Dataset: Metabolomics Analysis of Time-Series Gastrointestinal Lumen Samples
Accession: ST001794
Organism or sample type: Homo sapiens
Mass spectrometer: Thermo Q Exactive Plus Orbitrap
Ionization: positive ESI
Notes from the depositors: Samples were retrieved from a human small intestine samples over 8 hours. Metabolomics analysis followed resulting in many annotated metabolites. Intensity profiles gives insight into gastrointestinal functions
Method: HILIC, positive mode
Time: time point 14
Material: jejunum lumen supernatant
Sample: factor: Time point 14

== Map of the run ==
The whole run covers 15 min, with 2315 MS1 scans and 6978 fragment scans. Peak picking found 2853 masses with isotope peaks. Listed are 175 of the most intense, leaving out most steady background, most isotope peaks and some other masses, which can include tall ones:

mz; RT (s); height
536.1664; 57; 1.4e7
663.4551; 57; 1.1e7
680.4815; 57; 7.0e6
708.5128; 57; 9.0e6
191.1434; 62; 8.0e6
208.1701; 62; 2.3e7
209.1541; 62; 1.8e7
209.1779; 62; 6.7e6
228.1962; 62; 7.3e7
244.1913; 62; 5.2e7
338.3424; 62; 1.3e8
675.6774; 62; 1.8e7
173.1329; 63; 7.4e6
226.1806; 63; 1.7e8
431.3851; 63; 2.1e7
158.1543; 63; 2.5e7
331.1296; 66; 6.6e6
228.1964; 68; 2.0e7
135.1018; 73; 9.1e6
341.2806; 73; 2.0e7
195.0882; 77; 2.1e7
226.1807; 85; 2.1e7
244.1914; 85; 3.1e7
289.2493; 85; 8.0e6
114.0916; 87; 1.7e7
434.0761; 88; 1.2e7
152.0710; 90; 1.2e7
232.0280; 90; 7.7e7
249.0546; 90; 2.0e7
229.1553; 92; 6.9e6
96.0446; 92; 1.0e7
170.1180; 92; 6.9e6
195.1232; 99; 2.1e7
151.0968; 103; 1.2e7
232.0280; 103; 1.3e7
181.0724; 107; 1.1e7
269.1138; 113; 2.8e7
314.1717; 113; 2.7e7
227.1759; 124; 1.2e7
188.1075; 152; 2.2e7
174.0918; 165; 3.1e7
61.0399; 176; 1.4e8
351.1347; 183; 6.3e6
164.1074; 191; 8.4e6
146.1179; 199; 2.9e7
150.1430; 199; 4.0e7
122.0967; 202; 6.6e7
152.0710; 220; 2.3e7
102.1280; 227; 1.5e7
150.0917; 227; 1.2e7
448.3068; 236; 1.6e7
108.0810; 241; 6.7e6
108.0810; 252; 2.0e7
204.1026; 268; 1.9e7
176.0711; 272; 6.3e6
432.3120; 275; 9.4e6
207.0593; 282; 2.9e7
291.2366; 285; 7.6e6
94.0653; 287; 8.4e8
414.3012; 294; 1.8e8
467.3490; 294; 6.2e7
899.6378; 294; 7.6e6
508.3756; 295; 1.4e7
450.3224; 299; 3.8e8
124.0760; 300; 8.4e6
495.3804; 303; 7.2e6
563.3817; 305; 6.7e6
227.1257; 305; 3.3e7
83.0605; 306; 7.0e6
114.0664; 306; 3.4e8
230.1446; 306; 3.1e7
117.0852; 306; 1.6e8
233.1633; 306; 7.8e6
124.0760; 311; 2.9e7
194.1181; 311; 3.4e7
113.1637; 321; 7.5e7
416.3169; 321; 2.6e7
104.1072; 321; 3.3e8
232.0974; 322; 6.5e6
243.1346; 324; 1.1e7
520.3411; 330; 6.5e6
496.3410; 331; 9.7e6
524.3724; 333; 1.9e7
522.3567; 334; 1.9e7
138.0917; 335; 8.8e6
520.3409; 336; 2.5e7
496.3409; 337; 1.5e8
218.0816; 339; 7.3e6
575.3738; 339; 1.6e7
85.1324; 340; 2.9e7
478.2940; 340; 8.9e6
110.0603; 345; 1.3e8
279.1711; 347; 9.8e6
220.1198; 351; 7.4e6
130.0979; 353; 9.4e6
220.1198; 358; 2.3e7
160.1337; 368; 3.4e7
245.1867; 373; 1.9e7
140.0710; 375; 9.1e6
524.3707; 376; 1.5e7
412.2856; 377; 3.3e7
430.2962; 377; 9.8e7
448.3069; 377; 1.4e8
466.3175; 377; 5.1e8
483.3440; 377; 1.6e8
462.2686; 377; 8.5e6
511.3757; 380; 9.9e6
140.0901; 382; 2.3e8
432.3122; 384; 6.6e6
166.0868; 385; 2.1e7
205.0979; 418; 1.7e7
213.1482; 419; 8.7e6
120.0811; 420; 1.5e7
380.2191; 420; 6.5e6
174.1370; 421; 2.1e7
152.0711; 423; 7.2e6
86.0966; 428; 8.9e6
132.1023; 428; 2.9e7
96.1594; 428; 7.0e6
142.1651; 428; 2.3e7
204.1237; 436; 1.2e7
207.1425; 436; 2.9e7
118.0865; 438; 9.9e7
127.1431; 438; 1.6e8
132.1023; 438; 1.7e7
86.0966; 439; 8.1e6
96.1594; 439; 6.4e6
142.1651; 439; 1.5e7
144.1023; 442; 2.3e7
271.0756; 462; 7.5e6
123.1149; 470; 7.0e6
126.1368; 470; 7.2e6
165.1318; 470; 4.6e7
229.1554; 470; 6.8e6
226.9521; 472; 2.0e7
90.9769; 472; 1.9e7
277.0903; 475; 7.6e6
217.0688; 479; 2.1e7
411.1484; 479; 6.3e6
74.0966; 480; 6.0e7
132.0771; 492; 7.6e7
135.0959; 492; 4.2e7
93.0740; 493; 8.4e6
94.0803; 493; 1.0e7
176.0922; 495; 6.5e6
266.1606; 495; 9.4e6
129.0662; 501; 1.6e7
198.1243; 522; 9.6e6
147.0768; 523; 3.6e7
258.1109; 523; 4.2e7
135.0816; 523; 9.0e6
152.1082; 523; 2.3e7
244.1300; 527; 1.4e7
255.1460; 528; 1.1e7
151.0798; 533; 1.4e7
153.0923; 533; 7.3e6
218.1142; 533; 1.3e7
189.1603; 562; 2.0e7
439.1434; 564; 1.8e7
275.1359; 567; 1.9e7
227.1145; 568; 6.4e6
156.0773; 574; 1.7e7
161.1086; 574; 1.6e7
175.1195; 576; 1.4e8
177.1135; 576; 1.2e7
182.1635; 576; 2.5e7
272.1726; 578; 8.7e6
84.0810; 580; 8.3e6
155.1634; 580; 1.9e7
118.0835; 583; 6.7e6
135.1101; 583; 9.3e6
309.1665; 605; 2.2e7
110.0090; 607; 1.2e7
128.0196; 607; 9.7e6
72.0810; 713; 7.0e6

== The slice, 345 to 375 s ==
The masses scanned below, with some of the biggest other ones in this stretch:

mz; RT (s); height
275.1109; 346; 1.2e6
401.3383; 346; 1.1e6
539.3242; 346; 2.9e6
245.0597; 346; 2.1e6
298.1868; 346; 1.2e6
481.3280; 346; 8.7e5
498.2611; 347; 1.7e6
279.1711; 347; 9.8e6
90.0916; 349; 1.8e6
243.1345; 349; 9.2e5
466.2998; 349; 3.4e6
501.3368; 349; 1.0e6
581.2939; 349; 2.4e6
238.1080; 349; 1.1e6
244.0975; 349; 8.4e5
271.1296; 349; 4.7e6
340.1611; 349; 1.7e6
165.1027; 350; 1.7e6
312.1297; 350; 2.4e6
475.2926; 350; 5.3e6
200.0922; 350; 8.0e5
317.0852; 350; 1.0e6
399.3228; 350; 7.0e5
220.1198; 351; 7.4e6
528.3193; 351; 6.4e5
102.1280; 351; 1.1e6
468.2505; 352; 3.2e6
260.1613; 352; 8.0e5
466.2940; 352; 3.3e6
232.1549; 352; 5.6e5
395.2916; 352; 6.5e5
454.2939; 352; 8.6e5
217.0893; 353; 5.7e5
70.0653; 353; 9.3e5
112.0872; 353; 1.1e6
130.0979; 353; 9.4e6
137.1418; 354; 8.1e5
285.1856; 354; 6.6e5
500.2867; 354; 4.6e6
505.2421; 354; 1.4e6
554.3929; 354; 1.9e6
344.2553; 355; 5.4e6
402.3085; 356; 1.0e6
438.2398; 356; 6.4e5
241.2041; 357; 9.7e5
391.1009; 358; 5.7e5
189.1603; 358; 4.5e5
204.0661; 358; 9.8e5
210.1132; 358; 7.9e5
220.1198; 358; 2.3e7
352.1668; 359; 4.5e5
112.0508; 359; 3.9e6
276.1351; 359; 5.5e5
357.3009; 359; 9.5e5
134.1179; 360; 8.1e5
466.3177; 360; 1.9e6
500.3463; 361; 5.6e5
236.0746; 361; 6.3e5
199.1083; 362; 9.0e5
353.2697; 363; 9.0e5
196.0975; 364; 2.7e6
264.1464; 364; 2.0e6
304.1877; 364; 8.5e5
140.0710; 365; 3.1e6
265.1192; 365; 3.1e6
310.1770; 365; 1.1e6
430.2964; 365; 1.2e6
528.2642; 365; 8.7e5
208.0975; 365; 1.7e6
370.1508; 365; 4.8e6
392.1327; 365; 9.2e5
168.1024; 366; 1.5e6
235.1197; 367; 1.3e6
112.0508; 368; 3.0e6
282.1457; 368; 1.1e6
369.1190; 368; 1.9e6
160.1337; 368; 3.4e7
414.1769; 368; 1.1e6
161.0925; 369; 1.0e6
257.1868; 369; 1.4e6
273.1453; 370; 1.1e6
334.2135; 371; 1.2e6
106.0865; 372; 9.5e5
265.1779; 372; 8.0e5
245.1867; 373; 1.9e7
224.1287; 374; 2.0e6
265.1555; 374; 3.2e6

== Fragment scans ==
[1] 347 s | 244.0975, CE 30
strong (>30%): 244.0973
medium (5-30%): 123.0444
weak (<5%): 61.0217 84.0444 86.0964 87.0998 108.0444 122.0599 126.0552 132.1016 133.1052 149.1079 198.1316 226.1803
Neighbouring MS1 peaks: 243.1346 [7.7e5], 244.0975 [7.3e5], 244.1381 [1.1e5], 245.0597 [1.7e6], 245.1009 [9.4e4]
The ion is C14H14NO3+. A better scan would help confirm this.

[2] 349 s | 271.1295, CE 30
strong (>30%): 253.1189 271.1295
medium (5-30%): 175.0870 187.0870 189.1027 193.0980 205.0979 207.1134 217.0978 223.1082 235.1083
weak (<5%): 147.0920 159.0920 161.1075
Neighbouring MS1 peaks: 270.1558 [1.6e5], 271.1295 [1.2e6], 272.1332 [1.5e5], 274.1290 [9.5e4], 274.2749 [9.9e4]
Likely formula C12H18N2O5 ([M+H]+, ion C12H19N2O5+). Likely class: Diazines.
Assigned peaks:
  m/z 271.1295 C12H19N2O5+ precursor
  m/z 253.1189 C12H17N2O4+ loss of H2O
  m/z 235.1083 C12H15N2O3+ loss of 2 H2O
  m/z 223.1082 C11H15N2O3+ loss of CH4O2
  m/z 217.0978 C12H13N2O2+ loss of 3 H2O
  m/z 207.1134 C11H15N2O2+ loss of CH2O2 + H2O
  m/z 205.0979 C11H13N2O2+
  m/z 193.0980 C10H13N2O2+ loss of C2H6O3
  m/z 189.1027 C11H13N2O+
  m/z 187.0870 C11H11N2O+
  m/z 175.0870 C10H11N2O+
  m/z 161.1075 C10H13N2+
  m/z 159.0920 C10H11N2+
  m/z 147.0920 C9H11N2+
Candidates for C12H18N2O5 [M+H]+, with the chance of each:
  27% OCC(O)C=Cc1cnc(CC(O)C(O)CO)cn1
  73% other

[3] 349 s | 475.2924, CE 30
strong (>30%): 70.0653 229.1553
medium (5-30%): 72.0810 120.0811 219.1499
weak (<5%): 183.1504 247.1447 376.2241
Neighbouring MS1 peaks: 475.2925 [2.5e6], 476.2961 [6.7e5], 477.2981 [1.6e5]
The ion is C25H39N4O5+.
Assigned peaks:
  m/z 229.1553 C11H21N2O3+
  m/z 219.1499 C13H19N2O+
  m/z 120.0811 C8H10N+
  m/z 72.0810 C4H10N+
  m/z 70.0653 C4H8N+

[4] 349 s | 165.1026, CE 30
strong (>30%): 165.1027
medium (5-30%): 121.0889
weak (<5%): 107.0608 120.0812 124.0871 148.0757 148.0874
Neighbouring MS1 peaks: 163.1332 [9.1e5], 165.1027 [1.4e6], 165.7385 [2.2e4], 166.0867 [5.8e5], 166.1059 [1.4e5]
The ion is C9H13N2O+.
Assigned peaks:
  m/z 165.1027 C9H13N2O+ precursor
  m/z 148.0757 C9H10NO+ loss of NH3
  m/z 121.0889 C8H11N+•
  m/z 120.0812 C8H10N+ loss of CH3NO
  m/z 107.0608 C6H7N2+ loss of C3H6O

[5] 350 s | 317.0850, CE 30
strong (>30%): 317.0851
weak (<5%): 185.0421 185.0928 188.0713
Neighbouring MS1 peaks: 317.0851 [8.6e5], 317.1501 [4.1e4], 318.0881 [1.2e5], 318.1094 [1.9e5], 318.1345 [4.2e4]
Likely formula C11H18O9 ([M+Na]+, ion C11H18NaO9+). Another ion of the same compound would help confirm this.
Assigned peaks:
  m/z 317.0851 C11H18NaO9+ precursor
  m/z 185.0421 C6H10NaO5+

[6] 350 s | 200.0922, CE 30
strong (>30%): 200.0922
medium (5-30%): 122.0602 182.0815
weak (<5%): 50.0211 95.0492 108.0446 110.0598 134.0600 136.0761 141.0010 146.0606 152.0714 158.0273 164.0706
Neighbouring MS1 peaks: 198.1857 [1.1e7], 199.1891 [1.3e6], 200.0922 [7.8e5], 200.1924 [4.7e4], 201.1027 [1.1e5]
Likely formula C9H13NO4 ([M+H]+, ion C9H14NO4+).
Assigned peaks:
  m/z 200.0922 C9H14NO4+ precursor
  m/z 182.0815 C9H12NO3+ loss of H2O
  m/z 164.0706 C9H10NO2+ loss of 2 H2O
  m/z 152.0714 C8H10NO2+ loss of CH4O2
  m/z 146.0606 C9H8NO+ loss of 3 H2O
  m/z 136.0761 C8H10NO+ loss of CH2O2 + H2O
  m/z 134.0600 C8H8NO+
  m/z 122.0602 C7H8NO+ loss of C2H6O3
  m/z 110.0598 C6H8NO+ loss of C3H6O3
  m/z 108.0446 C6H6NO+ loss of C3H8O3
  m/z 95.0492 C6H7O+

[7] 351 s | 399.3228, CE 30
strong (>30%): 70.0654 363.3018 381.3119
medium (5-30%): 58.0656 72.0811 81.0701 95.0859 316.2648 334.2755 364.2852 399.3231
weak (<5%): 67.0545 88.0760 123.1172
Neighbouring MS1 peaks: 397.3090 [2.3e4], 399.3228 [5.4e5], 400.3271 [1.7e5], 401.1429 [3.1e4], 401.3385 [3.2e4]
Likely formula C22H42N2O4 ([M+H]+, ion C22H43N2O4+).
Assigned peaks:
  m/z 399.3231 C22H43N2O4+ precursor
  m/z 381.3119 C22H41N2O3+ loss of H2O
  m/z 364.2852 C22H38NO3+ loss of H2O + NH3
  m/z 363.3018 C22H39N2O2+ loss of 2 H2O
  m/z 334.2755 C21H36NO2+
  m/z 316.2648 C21H34NO+
  m/z 95.0859 C7H11+
  m/z 88.0760 C4H10NO+
  m/z 81.0701 C6H9+
  m/z 72.0811 C4H10N+
  m/z 70.0654 C4H8N+
  m/z 67.0545 C5H7+
  m/z 58.0656 C3H8N+

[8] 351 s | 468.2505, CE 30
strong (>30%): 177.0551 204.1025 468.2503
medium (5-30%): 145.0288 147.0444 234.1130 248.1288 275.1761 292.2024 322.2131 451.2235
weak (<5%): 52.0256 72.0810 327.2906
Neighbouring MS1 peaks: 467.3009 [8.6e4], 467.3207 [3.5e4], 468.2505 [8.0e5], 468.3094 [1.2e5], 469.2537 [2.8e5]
The ion is C26H34N3O5+. Likely class: Cinnamic acids and derivatives.
Assigned peaks:
  m/z 468.2503 C26H34N3O5+ precursor
  m/z 451.2235 C26H31N2O5+ loss of NH3
  m/z 322.2131 C17H28N3O3+
  m/z 292.2024 C16H26N3O2+
  m/z 275.1761 C16H23N2O2+
  m/z 248.1288 C14H18NO3+
  m/z 234.1130 C13H16NO3+
  m/z 204.1025 C12H14NO2+
  m/z 177.0551 C10H9O3+
  m/z 147.0444 C9H7O2+
  m/z 145.0288 C9H5O2+
  m/z 72.0810 C4H10N+

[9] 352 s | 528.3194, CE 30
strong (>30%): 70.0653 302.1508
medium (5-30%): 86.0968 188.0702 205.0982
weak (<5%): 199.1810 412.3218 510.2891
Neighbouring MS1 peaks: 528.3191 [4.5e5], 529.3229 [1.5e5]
Likely formula C28H41N5O5 ([M+H]+, ion C28H42N5O5+).
Assigned peaks:
  m/z 302.1508 C16H20N3O3+
  m/z 205.0982 C11H13N2O2+
  m/z 199.1810 C11H23N2O+
  m/z 86.0968 C5H12N+
  m/z 70.0653 C4H8N+
Candidates for C28H41N5O5 [M+H]+, with the chance of each:
  7% CCC(C)C(NC(=O)C(N)CC(C)C)C(=O)N1CCCC1C(=O)NC(Cc1c[nH]c2ccccc12)C(=O)O (in silico)
  4% CCC(C)C(N)C(=O)NC(C(=O)N1CCCC1C(=O)NC(Cc1c[nH]c2ccccc12)C(=O)O)C(C)CC (in silico)
  89% other

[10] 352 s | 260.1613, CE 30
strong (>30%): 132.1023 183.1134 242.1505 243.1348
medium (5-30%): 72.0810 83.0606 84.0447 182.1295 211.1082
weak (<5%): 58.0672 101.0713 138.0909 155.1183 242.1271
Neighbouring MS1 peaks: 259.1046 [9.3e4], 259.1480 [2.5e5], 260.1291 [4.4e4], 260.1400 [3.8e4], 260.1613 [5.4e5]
Likely formula C11H21N3O4 ([M+H]+, ion C11H22N3O4+).
Assigned peaks:
  m/z 243.1348 C11H19N2O4+ loss of NH3
  m/z 242.1505 C11H20N3O3+ loss of H2O
  m/z 211.1082 C10H15N2O3+
  m/z 183.1134 C9H15N2O2+ loss of C2H7NO2
  m/z 182.1295 C9H16N3O+ loss of C2H6O3
  m/z 132.1023 C6H14NO2+
  m/z 101.0713 C4H9N2O+
  m/z 84.0447 C4H6NO+
  m/z 83.0606 C4H7N2+
  m/z 72.0810 C4H10N+
Candidates for C11H21N3O4 [M+H]+, with the chance of each:
  12% COC(=O)C(NC(=O)C(N)CCC(N)=O)C(C)C (in silico)
  88% other

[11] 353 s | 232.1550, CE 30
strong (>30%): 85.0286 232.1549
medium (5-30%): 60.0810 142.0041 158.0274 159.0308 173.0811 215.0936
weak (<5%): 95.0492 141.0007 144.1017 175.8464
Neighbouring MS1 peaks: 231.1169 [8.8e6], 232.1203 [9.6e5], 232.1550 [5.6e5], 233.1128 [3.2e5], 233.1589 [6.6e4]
The ion is C11H22NO4+.
Assigned peaks:
  m/z 232.1549 C11H22NO4+ precursor
  m/z 173.0811 C8H13O4+ loss of C3H9N
  m/z 85.0286 C4H5O2+
  m/z 60.0810 C3H10N+

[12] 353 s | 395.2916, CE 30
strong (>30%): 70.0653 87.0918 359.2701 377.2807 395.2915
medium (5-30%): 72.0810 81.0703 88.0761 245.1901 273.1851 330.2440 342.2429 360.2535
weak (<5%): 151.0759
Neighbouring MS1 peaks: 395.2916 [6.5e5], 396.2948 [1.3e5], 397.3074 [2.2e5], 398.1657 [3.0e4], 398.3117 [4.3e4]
Likely formula C22H38N2O4 ([M+H]+, ion C22H39N2O4+).
Assigned peaks:
  m/z 395.2915 C22H39N2O4+ precursor
  m/z 377.2807 C22H37N2O3+ loss of H2O
  m/z 360.2535 C22H34NO3+ loss of H2O + NH3
  m/z 359.2701 C22H35N2O2+ loss of 2 H2O
  m/z 342.2429 C22H32NO2+ loss of 2 H2O + NH3
  m/z 330.2440 C21H32NO2+
  m/z 245.1901 C17H25O+
  m/z 151.0759 C9H11O2+
  m/z 88.0761 C4H10NO+
  m/z 87.0918 C4H11N2+
  m/z 81.0703 C6H9+
  m/z 72.0810 C4H10N+
  m/z 70.0653 C4H8N+

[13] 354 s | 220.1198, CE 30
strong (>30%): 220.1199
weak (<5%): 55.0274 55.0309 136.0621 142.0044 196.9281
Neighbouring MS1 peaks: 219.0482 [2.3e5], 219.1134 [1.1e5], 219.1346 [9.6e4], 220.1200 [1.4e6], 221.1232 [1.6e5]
The ion is C10H14N5O+. A better scan would help confirm this.

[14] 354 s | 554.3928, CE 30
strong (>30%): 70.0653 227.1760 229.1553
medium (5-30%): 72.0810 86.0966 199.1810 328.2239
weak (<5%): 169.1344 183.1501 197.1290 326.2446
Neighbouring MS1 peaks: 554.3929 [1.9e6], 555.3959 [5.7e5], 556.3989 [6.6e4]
Likely formula C28H51N5O6 ([M+H]+, ion C28H52N5O6+). Likely class: Polypeptides.
Assigned peaks:
  m/z 328.2239 C16H30N3O4+
  m/z 326.2446 C17H32N3O3+
  m/z 229.1553 C11H21N2O3+
  m/z 227.1760 C12H23N2O2+
  m/z 199.1810 C11H23N2O+
  m/z 86.0966 C5H12N+
  m/z 72.0810 C4H10N+
  m/z 70.0653 C4H8N+

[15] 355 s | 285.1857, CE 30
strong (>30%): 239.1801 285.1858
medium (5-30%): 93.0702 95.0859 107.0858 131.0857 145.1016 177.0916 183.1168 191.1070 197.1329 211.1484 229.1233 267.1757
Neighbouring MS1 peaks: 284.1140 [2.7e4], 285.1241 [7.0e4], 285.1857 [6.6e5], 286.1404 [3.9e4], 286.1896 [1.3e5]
The ion is C19H25O2+.
Assigned peaks:
  m/z 285.1858 C19H25O2+ precursor
  m/z 267.1757 C19H23O+ loss of H2O
  m/z 239.1801 C18H23+ loss of CH2O2
  m/z 229.1233 C15H17O2+ loss of C4H8
  m/z 211.1484 C16H19+ loss of C3H6O2
  m/z 197.1329 C15H17+ loss of C4H8O2
  m/z 191.1070 C12H15O2+ loss of C7H10
  m/z 183.1168 C14H15+
  m/z 177.0916 C11H13O2+
  m/z 145.1016 C11H13+
  m/z 131.0857 C10H11+
  m/z 107.0858 C8H11+
  m/z 95.0859 C7H11+
  m/z 93.0702 C7H9+

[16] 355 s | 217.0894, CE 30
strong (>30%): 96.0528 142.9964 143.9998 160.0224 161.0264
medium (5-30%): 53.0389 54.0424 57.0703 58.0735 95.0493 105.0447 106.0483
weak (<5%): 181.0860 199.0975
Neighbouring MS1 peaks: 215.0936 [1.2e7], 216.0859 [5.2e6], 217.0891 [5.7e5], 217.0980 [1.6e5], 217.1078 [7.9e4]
Likely magnesium adduct ion: MgC4H16N3O4Na+.

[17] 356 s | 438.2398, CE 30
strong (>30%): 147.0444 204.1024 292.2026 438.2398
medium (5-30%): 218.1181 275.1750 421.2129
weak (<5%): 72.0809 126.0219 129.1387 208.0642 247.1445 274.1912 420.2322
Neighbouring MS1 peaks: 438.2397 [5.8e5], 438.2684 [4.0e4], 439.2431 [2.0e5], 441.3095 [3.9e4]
The ion is C25H32N3O4+.
Assigned peaks:
  m/z 438.2398 C25H32N3O4+ precursor
  m/z 421.2129 C25H29N2O4+ loss of NH3
  m/z 292.2026 C16H26N3O2+
  m/z 274.1912 C16H24N3O+
  m/z 218.1181 C13H16NO2+
  m/z 204.1024 C12H14NO2+
  m/z 147.0444 C9H7O2+
  m/z 72.0809 C4H10N+

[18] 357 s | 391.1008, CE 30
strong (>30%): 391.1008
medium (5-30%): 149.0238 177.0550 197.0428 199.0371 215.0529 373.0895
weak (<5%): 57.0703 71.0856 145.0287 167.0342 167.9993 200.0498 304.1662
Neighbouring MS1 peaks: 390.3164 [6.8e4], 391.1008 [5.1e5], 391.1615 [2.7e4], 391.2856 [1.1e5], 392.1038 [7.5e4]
Level 3: C17H20O9 | [M+Na]+ | 3-O-Feruloylquinic acid or isomer | C(=O)(C=Cc1ccc(O)c(OC)c1)OC1CC(O)(C(=O)O)CC(O)C1O.
Assigned peaks:
  m/z 391.1008 C17H20NaO9+ precursor
  m/z 373.0895 C17H18NaO8+ loss of H2O
  m/z 215.0529 C7H12NaO6+
  m/z 199.0371 C10H8NaO3+
  m/z 197.0428 C7H10NaO5+
  m/z 177.0550 C10H9O3+
  m/z 149.0238 C8H5O3+
  m/z 145.0287 C9H5O2+
  m/z 71.0856 C5H11+
  m/z 57.0703 C4H9+

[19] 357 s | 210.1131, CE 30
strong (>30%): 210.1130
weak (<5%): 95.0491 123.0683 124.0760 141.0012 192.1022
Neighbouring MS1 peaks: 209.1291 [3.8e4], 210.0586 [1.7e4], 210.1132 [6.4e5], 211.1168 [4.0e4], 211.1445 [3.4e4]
The ion is C11H16NO3+.
Assigned peaks:
  m/z 210.1130 C11H16NO3+ precursor
  m/z 192.1022 C11H14NO2+ loss of H2O
  m/z 124.0760 C7H10NO+ loss of C4H6O2
  m/z 123.0683 C7H9NO+•
  m/z 95.0491 C6H7O+
Candidates for C11H15NO3 [M+H]+, with the chance of each:
  28% 2-(2,6-dimethyl-4-oxo-1-pyridinyl)butanoic acid, CCC(C(=O)O)n1c(C)cc(=O)cc1C
  72% other

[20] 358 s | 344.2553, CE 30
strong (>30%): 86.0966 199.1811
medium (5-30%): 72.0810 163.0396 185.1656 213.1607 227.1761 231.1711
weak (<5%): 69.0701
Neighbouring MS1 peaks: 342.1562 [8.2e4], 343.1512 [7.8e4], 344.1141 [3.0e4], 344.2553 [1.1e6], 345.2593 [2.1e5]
Likely formula C17H33N3O4 ([M+H]+, ion C17H34N3O4+).
Assigned peaks:
  m/z 231.1711 C11H23N2O3+
  m/z 227.1761 C12H23N2O2+
  m/z 213.1607 C11H21N2O2+
  m/z 199.1811 C11H23N2O+
  m/z 185.1656 C10H21N2O+
  m/z 163.0396 C9H7O3+
  m/z 86.0966 C5H12N+
  m/z 72.0810 C4H10N+
Candidates for C17H33N3O4 [M+H]+, with the chance of each:
  18% Ile-Ile-Val, CCC(C)C(N)C(=O)NC(C(=O)NC(C(=O)O)C(C)C)C(C)CC
  7% Leu-Ile-Val, CCC(C)C(NC(=O)C(N)CC(C)C)C(=O)NC(C(=O)O)C(C)C
  7% Ile-Leu-Val, CCC(C)C(N)C(=O)NC(CC(C)C)C(=O)NC(C(=O)O)C(C)C
  5% Leu-Leu-Val, CC(C)CC(N)C(=O)NC(CC(C)C)C(=O)NC(C(=O)O)C(C)C
  63% other

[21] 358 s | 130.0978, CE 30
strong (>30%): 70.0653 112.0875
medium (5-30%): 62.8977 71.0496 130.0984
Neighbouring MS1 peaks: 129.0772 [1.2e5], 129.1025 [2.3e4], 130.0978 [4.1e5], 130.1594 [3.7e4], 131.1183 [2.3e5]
Likely formula C5H11N3O ([M+H]+, ion C5H12N3O+).
Assigned peaks:
  m/z 130.0984 C5H12N3O+ precursor
  m/z 112.0875 C5H10N3+ loss of H2O
  m/z 71.0496 C4H7O+ loss of CH5N3
  m/z 70.0653 C4H8N+ loss of CH4N2O
Candidates for C5H11N3O [M+H]+, with the chance of each:
  23% 4-guanidinobutanal, N=C(N)NCCCC=O
  15% 2-hydroxypyrrolidine-1-carboximidamide, N=C(N)N1CCCC1O
  62% other

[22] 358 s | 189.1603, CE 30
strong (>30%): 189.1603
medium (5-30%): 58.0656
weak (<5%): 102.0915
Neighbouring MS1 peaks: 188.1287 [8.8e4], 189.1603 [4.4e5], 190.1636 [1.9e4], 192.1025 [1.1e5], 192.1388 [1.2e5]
The ion is C9H21N2O2+.
Assigned peaks:
  m/z 189.1603 C9H21N2O2+ precursor
  m/z 102.0915 C5H12NO+ loss of C4H9NO
  m/z 58.0656 C3H8N+

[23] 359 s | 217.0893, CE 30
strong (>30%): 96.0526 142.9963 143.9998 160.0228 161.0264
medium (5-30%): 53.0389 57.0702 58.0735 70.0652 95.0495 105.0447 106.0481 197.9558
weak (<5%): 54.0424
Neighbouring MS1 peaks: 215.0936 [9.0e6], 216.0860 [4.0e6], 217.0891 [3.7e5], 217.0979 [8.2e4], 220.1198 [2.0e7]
Likely magnesium adduct ion: MgC4H16N3O4Na+.

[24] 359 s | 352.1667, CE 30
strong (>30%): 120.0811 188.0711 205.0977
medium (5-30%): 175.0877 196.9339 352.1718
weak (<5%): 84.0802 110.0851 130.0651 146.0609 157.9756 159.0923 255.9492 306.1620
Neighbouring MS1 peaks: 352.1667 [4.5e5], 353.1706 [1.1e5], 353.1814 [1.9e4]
Level 2: H-phe-trp-oh | C20H21N3O3 | [M+H]+ | NC(Cc1ccccc1)C(=O)NC(Cc1c[nH]c2ccccc12)C(=O)O Isomers are not excluded.
Assigned peaks:
  m/z 205.0977 C11H13N2O2+ (*NC(Cc1c[nH]c2ccccc12)C(=O)O)
  m/z 188.0711 C11H10NO2+ (*C(Cc1c[nH]c2ccccc12)C(=O)O)
  m/z 175.0877 C10H11N2O+
  m/z 159.0923 C10H11N2+ tryptophan immonium
  m/z 146.0609 C9H8NO+
  m/z 130.0651 C9H8N+ indolylmethyl (quinolinium)
  m/z 120.0811 C8H10N+ phenylalanine immonium

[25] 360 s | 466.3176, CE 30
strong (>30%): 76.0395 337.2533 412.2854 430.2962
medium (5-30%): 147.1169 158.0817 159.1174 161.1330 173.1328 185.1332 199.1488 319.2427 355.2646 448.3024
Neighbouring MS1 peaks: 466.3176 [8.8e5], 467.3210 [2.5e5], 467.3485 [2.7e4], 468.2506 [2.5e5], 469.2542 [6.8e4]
[M+H]+ of C26H43NO6; best candidate, uncertain: glycohyocholic acid, CC(CCC(=O)NCC(=O)O)C1CCC2C3C(O)C(O)C4CC(O)CCC4(C)C3CCC12C.
Assigned peaks:
  m/z 430.2962 C26H40NO4+ loss of 2 H2O
  m/z 412.2854 C26H38NO3+ loss of 3 H2O
  m/z 355.2646 C24H35O2+
  m/z 337.2533 C24H33O+
  m/z 319.2427 C24H31+
  m/z 199.1488 C15H19+
  m/z 185.1332 C14H17+
  m/z 173.1328 C13H17+
  m/z 161.1330 C12H17+
  m/z 159.1174 C12H15+
  m/z 158.0817 C7H12NO3+
  m/z 147.1169 C11H15+
  m/z 76.0395 C2H6NO2+
Candidates for C26H43NO6 [M+H]+, with the chance of each:
  69% glycohyocholic acid, CC(CCC(=O)NCC(=O)O)C1CCC2C3C(O)C(O)C4CC(O)CCC4(C)C3CCC12C
  31% other

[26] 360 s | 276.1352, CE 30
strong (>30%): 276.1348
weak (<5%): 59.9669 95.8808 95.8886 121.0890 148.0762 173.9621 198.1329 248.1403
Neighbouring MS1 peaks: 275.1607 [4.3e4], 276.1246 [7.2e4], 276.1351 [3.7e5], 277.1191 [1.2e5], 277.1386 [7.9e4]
Tentative formulas, best first: C14H18N3O3+ 0.86. If right, neutral C14H17N3O3, [M+H]+. Under C14H18N3O3+: fragment formulas: 248.1403 C13H18N3O2+, 148.0762 C9H10NO+. Losses from the precursor: CO to 248.1403.

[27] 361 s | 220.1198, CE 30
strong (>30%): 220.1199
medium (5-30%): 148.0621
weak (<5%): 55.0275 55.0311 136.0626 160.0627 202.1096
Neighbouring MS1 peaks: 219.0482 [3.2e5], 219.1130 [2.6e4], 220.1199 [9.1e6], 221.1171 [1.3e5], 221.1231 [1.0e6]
The ion is C10H14N5O+.
Assigned peaks:
  m/z 220.1199 C10H14N5O+ precursor
  m/z 202.1096 C10H12N5+ loss of H2O
  m/z 160.0627 C7H6N5+ loss of C3H8O
  m/z 148.0621 C6H6N5+ loss of C4H8O
  m/z 136.0626 C5H6N5+ loss of C5H8O

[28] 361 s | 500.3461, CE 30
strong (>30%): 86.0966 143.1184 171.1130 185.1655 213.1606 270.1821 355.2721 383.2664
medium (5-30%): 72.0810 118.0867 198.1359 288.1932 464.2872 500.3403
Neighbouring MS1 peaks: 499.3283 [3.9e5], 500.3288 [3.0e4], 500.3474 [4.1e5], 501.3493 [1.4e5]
Likely formula C24H45N5O6 ([M+H]+, ion C24H46N5O6+).
Assigned peaks:
  m/z 500.3403 C24H46N5O6+ precursor
  m/z 383.2664 C19H35N4O4+
  m/z 355.2721 C18H35N4O3+
  m/z 288.1932 C13H26N3O4+
  m/z 270.1821 C13H24N3O3+
  m/z 213.1606 C11H21N2O2+
  m/z 198.1359 C8H16N5O+
  m/z 185.1655 C10H21N2O+
  m/z 171.1130 C8H15N2O2+
  m/z 143.1184 C7H15N2O+
  m/z 118.0867 C5H12NO2+
  m/z 86.0966 C5H12N+
  m/z 72.0810 C4H10N+

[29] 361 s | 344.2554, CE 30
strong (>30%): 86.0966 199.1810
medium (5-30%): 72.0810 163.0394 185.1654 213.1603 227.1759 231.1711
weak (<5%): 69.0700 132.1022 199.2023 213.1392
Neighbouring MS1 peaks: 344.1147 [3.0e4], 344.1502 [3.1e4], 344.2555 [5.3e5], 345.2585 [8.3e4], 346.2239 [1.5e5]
[M+H]+ of C17H33N3O4; a weak lead is Val-Leu-Ile, CCC(C)C(NC(=O)C(CC(C)C)NC(=O)C(N)C(C)C)C(=O)O or something close to it.
Assigned peaks:
  m/z 231.1711 C11H23N2O3+
  m/z 227.1759 C12H23N2O2+
  m/z 213.1603 C11H21N2O2+
  m/z 199.1810 C11H23N2O+
  m/z 185.1654 C10H21N2O+
  m/z 163.0394 C9H7O3+
  m/z 86.0966 C5H12N+
  m/z 72.0810 C4H10N+

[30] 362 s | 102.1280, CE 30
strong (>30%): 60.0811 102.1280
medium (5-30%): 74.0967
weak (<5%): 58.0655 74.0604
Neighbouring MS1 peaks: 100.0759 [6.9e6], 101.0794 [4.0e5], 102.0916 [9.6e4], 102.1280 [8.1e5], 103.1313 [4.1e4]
The ion is C6H16N+. Likely class: Organonitrogen compounds.
Assigned peaks:
  m/z 102.1280 C6H16N+ precursor
  m/z 74.0967 C4H12N+ loss of C2H4
  m/z 60.0811 C3H10N+ loss of C3H6
  m/z 58.0655 C3H8N+ loss of C3H8

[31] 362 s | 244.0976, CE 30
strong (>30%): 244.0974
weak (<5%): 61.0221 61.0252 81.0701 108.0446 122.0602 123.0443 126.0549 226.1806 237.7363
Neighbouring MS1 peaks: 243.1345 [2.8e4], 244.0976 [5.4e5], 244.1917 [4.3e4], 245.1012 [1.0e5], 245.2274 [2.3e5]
Likely formula C14H13NO3 ([M+H]+, ion C14H14NO3+).
Assigned peaks:
  m/z 244.0974 C14H14NO3+ precursor
  m/z 126.0549 C6H8NO2+
  m/z 123.0443 C7H7O2+
  m/z 122.0602 C7H8NO+
  m/z 108.0446 C6H6NO+
  m/z 81.0701 C6H9+

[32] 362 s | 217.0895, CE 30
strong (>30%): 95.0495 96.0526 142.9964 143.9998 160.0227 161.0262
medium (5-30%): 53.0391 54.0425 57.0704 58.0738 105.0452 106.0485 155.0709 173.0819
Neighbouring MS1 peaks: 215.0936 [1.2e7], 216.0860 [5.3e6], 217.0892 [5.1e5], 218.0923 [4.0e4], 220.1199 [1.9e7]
Likely magnesium adduct ion: MgC4H16N3O4Na+.

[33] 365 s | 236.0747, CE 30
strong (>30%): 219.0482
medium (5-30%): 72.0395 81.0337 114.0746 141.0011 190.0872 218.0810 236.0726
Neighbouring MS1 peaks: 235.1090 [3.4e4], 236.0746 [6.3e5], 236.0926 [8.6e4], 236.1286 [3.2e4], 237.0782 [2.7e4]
Likely Diphenylsulfone, O=S(=O)(c1ccccc1)c1ccccc1 (C12H10O2S, [M+NH4]+).
Assigned peaks:
  m/z 236.0726 C12H14NO2S+ precursor
  m/z 219.0482 C12H11O2S+ loss of NH3
  m/z 190.0872 C11H12NO2+ loss of CH2S
  m/z 141.0011 C6H5O2S+ (*S(=O)(=O)c1ccccc1)
  m/z 81.0337 C5H5O+
Candidates for C12H10O2S [M+NH4]+, with the chance of each:
  88% Diphenylsulfone, O=S(=O)(c1ccccc1)c1ccccc1
  12% other

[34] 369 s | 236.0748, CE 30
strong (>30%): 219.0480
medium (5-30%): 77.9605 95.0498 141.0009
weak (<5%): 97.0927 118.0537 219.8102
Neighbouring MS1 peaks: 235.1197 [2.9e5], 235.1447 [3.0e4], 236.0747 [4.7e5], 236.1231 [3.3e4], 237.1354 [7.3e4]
C12H10O2S, seen as [M+NH4]+; assigned to Diphenylsulfone, O=S(=O)(c1ccccc1)c1ccccc1.
Assigned peaks:
  m/z 219.0480 C12H11O2S+ loss of NH3
  m/z 141.0009 C6H5O2S+ (*S(=O)(=O)c1ccccc1)
  m/z 95.0498 C6H7O+
Candidates for C12H10O2S [M+NH4]+, with the chance of each:
  95% Diphenylsulfone, O=S(=O)(c1ccccc1)c1ccccc1
  5% other

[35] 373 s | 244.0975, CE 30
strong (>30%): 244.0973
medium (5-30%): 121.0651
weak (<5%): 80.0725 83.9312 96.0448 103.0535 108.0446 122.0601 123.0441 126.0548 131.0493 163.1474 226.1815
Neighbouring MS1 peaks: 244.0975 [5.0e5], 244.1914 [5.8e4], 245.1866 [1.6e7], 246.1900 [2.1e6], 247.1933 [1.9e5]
Ion formula probably C14H14NO3+.
Assigned peaks:
  m/z 244.0973 C14H14NO3+ precursor
  m/z 131.0493 C9H7O+
  m/z 126.0548 C6H8NO2+
  m/z 123.0441 C7H7O2+
  m/z 122.0601 C7H8NO+
  m/z 121.0651 C8H9O+
  m/z 108.0446 C6H6NO+
  m/z 96.0448 C5H6NO+

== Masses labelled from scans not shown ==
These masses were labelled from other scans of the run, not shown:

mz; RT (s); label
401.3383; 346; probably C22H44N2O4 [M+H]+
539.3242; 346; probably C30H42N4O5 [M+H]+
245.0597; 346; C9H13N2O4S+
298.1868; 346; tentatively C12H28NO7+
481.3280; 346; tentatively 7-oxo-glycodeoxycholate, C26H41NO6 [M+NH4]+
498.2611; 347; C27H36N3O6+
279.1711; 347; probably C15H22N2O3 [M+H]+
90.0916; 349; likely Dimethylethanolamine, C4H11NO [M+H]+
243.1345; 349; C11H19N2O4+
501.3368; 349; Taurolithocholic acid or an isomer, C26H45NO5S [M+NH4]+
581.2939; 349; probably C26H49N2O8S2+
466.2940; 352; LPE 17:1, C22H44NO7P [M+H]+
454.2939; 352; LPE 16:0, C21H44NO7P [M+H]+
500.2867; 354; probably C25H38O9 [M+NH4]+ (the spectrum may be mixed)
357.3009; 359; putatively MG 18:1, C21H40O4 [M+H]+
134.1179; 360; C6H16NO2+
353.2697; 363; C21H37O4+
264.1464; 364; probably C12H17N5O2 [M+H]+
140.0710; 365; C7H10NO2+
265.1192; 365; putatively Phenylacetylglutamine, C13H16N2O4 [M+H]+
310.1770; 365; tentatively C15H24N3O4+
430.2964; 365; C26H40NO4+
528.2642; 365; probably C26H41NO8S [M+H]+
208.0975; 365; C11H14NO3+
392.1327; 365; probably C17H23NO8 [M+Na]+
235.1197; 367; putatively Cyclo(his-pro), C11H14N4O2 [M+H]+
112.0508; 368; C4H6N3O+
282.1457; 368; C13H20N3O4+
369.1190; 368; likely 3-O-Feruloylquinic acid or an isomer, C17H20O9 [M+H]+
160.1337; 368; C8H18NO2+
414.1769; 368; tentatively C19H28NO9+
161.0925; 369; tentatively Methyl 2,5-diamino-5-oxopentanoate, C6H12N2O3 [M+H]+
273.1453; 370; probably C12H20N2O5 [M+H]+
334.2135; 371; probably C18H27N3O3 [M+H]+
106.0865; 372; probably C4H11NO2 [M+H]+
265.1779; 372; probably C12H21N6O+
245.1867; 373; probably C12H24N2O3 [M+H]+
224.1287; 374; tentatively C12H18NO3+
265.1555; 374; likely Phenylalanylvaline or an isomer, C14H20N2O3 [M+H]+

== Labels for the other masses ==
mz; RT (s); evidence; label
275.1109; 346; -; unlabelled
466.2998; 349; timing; probably [M+H-H2O]+ of the molecule that gives 501.3368 (Taurolithocholic acid or an isomer)
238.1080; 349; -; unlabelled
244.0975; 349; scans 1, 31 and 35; probably C14H13NO3 [M+H]+
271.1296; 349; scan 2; probably C12H18N2O5 [M+H]+
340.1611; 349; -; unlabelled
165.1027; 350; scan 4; C9H13N2O+
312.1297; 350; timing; probably [M+NH4]+ of the molecule that gives 317.0852 (C11H18O9)
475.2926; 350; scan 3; C25H39N4O5+
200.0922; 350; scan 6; probably C9H13NO4 [M+H]+
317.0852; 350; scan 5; probably C11H18O9 [M+Na]+
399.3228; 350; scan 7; probably C22H42N2O4 [M+H]+
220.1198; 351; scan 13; probably C10H14N5O+
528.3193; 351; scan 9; probably C28H41N5O5 [M+H]+
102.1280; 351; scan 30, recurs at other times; C6H16N+ (perhaps background, or a peak's tail)
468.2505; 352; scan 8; C26H34N3O5+
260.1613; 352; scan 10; probably C11H21N3O4 [M+H]+
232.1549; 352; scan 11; C11H22NO4+
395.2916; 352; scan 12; probably C22H38N2O4 [M+H]+
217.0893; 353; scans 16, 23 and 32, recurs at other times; probably a magnesium adduct ion (perhaps background, or a peak's tail)
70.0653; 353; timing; probably an in-source fragment of the molecule that gives 130.0979 (C5H11N3O)
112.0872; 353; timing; probably [M+H-H2O]+ of the molecule that gives 130.0979 (C5H11N3O)
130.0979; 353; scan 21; probably C5H11N3O [M+H]+
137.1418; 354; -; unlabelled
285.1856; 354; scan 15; C19H25O2+
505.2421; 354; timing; probably [M+Na]+ of the molecule that gives 500.2867 (C25H38O9)
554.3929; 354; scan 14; probably C28H51N5O6 [M+H]+
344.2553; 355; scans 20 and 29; tentatively Val-Leu-Ile or an isomer, C17H33N3O4 [M+H]+
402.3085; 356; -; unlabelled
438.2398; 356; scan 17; C25H32N3O4+
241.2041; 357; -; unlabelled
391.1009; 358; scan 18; tentatively 3-O-Feruloylquinic acid or an isomer, C17H20O9 [M+Na]+
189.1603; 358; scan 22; C9H21N2O2+
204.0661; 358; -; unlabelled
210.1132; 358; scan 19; C11H16NO3+
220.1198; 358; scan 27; C10H14N5O+
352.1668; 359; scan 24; putatively H-phe-trp-oh, C20H21N3O3 [M+H]+
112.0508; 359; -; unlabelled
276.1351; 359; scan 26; unlabelled
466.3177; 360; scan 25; tentatively glycohyocholic acid, C26H43NO6 [M+H]+
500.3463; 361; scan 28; probably C24H45N5O6 [M+H]+
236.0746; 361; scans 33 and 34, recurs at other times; likely Diphenylsulfone, C12H10O2S [M+NH4]+, usually a lab contaminant (perhaps background, or a peak's tail)
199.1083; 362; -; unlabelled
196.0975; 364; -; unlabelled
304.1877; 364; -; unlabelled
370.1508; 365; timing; probably [M+H]+ of the molecule that gives 392.1327 (C17H23NO8)
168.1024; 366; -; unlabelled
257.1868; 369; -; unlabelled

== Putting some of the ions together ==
- At 349 s, 2 masses probably come from one molecule, Taurolithocholic acid or an isomer (C26H45NO5S): 501.3368 [M+NH4]+ and 466.2998 [M+H-H2O]+.
- At 350 s, 2 masses probably come from one molecule, C11H18O9: 317.0852 [M+Na]+ and 312.1297 [M+NH4]+.
- At 353 s, 3 masses probably come from one molecule, C5H11N3O: 130.0979 [M+H]+, 112.0872 [M+H-H2O]+ and 70.0653 fragment.
- At 354 s, 2 masses probably come from one molecule, C25H38O9: 500.2867 [M+NH4]+ and 505.2421 [M+Na]+.
- At 365 s, 2 masses probably come from one molecule, C17H23NO8: 392.1327 [M+Na]+ and 370.1508 [M+H]+.